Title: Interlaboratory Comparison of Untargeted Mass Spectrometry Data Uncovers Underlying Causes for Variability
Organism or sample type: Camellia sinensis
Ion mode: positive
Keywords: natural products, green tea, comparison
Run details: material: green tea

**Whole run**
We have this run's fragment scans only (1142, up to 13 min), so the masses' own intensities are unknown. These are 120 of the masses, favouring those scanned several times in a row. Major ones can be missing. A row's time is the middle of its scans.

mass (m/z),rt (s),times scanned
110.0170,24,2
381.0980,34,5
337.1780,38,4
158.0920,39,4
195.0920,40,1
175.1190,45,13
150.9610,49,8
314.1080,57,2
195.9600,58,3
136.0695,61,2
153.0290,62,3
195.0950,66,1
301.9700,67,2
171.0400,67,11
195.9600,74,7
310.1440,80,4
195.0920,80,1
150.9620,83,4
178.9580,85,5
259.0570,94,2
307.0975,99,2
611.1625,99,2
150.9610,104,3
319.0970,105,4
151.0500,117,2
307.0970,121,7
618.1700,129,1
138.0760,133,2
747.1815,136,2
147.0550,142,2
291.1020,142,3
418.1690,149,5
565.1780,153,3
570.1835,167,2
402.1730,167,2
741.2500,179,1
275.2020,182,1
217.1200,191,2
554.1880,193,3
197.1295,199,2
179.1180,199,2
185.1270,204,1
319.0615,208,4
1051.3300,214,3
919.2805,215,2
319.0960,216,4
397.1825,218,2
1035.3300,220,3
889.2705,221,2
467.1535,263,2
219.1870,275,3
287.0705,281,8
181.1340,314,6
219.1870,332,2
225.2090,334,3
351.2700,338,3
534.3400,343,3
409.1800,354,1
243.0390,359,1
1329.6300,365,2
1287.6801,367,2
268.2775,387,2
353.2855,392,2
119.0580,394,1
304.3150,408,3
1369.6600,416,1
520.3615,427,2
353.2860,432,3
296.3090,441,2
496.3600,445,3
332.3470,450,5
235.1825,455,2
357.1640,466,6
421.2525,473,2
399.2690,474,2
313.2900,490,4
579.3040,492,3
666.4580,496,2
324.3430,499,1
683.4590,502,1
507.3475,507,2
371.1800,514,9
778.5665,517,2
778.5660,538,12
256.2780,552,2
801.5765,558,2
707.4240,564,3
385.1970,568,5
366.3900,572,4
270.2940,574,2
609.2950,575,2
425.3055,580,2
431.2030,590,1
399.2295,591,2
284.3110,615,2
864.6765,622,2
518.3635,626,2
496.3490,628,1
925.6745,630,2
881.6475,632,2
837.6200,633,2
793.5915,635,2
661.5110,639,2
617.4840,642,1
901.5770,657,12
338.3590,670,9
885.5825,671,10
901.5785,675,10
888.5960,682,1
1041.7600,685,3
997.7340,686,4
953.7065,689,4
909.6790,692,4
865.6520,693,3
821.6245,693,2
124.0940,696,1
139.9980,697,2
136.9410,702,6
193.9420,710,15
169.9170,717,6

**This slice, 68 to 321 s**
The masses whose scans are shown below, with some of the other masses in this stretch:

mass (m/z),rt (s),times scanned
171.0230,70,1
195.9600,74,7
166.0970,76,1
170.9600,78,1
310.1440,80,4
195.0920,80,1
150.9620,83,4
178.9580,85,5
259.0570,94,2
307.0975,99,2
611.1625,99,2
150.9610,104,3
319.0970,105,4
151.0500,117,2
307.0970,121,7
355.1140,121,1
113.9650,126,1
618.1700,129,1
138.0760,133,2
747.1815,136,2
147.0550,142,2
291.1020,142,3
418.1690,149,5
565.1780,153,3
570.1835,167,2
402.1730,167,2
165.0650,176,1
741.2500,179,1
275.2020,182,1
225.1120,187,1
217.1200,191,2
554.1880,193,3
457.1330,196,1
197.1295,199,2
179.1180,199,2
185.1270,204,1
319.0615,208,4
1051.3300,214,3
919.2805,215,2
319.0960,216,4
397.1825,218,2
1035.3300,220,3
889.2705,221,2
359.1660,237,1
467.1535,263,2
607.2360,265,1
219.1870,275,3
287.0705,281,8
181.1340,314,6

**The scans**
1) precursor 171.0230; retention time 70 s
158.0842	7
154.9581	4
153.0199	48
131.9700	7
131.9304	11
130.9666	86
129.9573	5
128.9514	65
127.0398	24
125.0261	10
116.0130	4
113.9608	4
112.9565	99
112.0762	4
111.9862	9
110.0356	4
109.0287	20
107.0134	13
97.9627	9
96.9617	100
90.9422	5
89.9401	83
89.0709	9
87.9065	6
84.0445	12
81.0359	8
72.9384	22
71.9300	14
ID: Likely inorganic or metal-containing ion.

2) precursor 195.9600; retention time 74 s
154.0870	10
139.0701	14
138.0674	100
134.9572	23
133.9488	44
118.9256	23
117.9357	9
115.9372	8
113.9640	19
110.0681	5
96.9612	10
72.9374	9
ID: Likely inorganic or metal-containing ion.

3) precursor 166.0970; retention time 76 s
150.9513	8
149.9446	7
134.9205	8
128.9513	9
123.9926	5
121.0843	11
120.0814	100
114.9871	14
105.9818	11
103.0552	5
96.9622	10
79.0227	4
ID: Best ion formula, uncertain: C8H12N3O+. A better scan would help confirm this.

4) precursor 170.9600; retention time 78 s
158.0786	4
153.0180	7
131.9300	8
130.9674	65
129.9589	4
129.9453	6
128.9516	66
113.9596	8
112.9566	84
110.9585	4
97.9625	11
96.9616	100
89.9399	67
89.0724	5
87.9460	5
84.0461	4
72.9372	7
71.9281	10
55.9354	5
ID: Likely inorganic or metal-containing ion.

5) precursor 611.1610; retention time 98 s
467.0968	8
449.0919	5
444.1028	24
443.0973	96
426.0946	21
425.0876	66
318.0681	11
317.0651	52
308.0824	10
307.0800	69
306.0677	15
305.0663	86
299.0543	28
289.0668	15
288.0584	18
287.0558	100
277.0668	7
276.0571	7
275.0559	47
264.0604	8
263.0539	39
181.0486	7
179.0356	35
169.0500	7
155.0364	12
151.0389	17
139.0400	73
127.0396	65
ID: Best ion formula, uncertain: C27H31O16+. A better scan would help confirm this.
Peaks:
  467.0968 = C24H19O10+
  449.0919 = C17H21O14+ (loss of C10H10O2)
  443.0973 = C22H19O10+ (loss of C5H12O6)
  317.0651 = C16H13O7+
  307.0800 = C15H15O7+
  305.0663 = C15H13O7+
  299.0543 = C16H11O6+
  287.0558 = C15H11O6+
  275.0559 = C14H11O6+
  263.0539 = C13H11O6+
  181.0486 = C9H9O4+
  179.0356 = C9H7O4+
  169.0500 = C8H9O4+
  151.0389 = C8H7O3+
  139.0400 = C7H7O3+
  127.0396 = C6H7O3+

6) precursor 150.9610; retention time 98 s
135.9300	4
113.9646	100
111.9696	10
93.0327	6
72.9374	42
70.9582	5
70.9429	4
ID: Likely inorganic or metal-containing ion.

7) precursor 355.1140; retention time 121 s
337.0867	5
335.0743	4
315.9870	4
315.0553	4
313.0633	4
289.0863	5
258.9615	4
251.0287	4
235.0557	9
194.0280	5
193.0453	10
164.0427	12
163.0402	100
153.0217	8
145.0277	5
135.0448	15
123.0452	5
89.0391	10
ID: C20H19O6+; most likely C20H18O6 as [M+H]+. No structure assigned. Likely class: Cinnamic acids and derivatives. A better scan would help confirm this.
Structure candidates for C20H18O6 [M+H]+, most likely first:
  COc1cc(C=CC(=O)CC(=O)C=Cc2ccc(O)c(O)c2)ccc1O 0.36
  other 0.64
Peaks:
  289.0863 = C19H13O3+
  163.0402 = C9H7O3+ (loss of C11H12O3)
  145.0277 = C9H5O2+
  135.0448 = C8H7O2+
  123.0452 = C7H7O2+
  89.0391 = C7H5+

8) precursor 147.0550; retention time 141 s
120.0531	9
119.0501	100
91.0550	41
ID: The ion is C8H7N2O+.

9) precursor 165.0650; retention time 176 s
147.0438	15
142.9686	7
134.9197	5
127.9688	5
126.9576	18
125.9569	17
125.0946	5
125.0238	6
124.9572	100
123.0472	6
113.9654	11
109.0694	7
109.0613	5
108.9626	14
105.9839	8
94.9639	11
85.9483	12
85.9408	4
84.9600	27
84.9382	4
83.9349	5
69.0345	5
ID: Likely inorganic or metal-containing ion. A better scan would help confirm this.

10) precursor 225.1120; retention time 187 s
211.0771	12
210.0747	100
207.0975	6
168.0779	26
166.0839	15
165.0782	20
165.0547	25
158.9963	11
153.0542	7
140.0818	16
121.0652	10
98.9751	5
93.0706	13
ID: Best ion formula, uncertain: C12H17O4+. A better scan would help confirm this.

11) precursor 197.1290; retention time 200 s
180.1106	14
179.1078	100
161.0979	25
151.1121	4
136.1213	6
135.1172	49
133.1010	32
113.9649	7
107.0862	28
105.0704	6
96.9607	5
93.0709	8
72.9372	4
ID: Best ion formula, uncertain: C10H17N2O2+.

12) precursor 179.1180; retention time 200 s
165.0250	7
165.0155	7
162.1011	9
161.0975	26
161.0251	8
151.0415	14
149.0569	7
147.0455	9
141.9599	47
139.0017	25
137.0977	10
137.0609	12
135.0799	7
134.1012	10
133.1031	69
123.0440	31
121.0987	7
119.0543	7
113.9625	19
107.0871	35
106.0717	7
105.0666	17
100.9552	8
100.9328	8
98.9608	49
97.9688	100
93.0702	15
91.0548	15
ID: Best ion formula, uncertain: C10H15N2O+.

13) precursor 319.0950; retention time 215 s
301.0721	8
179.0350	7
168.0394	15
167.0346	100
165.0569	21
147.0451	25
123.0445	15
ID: Best ion formula, uncertain: C20H15O4+. A better scan would help confirm this.
Peaks:
  179.0350 = C9H7O4+ (loss of C11H8)
  167.0346 = C8H7O4+ (loss of C12H8)
  147.0451 = C9H7O2+ (loss of C11H8O2)
  123.0445 = C7H7O2+ (loss of C13H8O2)

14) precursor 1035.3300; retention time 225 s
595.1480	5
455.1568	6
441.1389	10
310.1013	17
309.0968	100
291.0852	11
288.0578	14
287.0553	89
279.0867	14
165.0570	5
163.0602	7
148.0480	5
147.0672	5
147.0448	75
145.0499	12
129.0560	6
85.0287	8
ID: Best ion formula, uncertain: C48H59O25+.
Peaks:
  441.1389 = C20H25O11+
  309.0968 = C15H17O7+
  291.0852 = C15H15O6+
  287.0553 = C15H11O6+
  279.0867 = C14H15O6+
  163.0602 = C6H11O5+
  147.0448 = C9H7O2+
  145.0499 = C6H9O4+
  129.0560 = C6H9O3+
  85.0287 = C4H5O2+

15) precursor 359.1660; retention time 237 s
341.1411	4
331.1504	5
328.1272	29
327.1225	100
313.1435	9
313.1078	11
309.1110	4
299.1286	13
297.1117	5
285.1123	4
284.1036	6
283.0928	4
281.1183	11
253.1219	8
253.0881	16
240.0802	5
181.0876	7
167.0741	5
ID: Likely metal adduct ion.

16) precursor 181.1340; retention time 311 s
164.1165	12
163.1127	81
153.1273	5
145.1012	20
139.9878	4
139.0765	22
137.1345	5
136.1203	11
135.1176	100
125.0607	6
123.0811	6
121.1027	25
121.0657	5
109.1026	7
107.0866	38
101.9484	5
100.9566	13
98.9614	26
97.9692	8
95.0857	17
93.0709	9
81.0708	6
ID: Best ion formula, uncertain: C10H17N2O+. Another ion of the same compound would help confirm this.

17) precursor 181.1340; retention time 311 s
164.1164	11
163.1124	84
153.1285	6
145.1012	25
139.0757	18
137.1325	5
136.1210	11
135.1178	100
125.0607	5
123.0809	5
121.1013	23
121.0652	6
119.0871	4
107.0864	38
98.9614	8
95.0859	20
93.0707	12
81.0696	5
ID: Best ion formula, uncertain: C10H17N2O+. Another ion of the same compound would help confirm this.

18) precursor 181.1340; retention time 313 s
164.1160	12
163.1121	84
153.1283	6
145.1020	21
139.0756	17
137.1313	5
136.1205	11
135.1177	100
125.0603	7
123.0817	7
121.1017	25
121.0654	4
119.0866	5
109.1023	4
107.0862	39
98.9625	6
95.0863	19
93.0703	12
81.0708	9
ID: Best ion formula, uncertain: C10H17N2O+. Another ion of the same compound would help confirm this.

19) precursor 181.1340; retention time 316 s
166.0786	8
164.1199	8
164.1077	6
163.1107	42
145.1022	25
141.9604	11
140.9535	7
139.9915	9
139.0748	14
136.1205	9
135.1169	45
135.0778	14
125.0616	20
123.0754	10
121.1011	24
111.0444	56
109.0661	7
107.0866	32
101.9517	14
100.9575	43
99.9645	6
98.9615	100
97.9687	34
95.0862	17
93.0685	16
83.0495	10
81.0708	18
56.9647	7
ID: Best ion formula, uncertain: C10H17N2O+. Another ion of the same compound would help confirm this.

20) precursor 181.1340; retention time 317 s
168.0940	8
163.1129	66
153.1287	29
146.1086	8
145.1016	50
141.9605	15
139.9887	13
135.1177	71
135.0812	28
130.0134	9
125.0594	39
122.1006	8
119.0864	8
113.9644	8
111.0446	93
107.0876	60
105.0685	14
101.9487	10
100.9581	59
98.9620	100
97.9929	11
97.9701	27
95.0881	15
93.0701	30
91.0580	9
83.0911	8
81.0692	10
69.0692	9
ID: Best ion formula, uncertain: C10H17N2O+. Another ion of the same compound would help confirm this. Some main peaks are unassigned, so the spectrum may be mixed.

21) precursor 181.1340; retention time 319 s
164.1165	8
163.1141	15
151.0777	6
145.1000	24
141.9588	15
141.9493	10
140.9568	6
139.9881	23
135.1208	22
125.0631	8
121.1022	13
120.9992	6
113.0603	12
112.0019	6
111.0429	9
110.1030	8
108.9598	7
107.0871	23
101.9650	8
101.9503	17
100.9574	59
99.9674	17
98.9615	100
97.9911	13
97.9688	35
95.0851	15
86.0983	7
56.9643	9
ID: Best ion formula, uncertain: C10H17N2O+. Another ion of the same compound would help confirm this. Some main peaks are unassigned, so the spectrum may be mixed.

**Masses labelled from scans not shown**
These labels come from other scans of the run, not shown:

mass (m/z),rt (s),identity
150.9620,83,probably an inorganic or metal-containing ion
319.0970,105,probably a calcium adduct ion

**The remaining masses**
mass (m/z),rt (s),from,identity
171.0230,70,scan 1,probably an inorganic or metal-containing ion
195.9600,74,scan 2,probably an inorganic or metal-containing ion
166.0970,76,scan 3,tentatively C8H12N3O+
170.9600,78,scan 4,probably an inorganic or metal-containing ion
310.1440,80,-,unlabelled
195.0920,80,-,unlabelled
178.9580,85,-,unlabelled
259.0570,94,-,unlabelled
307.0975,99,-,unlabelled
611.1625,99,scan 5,tentatively C27H31O16+
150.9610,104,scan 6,probably an inorganic or metal-containing ion
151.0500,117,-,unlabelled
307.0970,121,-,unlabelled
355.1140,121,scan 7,probably C20H18O6 [M+H]+
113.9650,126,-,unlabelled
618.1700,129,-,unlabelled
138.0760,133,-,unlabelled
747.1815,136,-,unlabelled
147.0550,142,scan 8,probably C8H7N2O+
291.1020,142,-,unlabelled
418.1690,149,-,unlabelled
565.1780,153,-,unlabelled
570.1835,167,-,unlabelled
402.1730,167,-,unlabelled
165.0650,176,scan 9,probably an inorganic or metal-containing ion
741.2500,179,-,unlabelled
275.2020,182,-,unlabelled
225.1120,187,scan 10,tentatively C12H17O4+
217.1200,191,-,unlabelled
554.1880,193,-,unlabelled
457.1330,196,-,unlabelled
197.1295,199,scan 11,tentatively C10H17N2O2+
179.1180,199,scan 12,tentatively C10H15N2O+
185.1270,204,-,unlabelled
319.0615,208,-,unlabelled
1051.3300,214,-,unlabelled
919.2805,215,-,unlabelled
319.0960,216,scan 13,tentatively C20H15O4+
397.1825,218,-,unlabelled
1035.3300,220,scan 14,tentatively C48H59O25+
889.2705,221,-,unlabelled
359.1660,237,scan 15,probably a metal adduct ion
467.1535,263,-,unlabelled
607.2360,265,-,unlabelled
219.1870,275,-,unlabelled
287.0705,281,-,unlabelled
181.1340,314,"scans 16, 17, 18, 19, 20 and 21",tentatively C10H17N2O+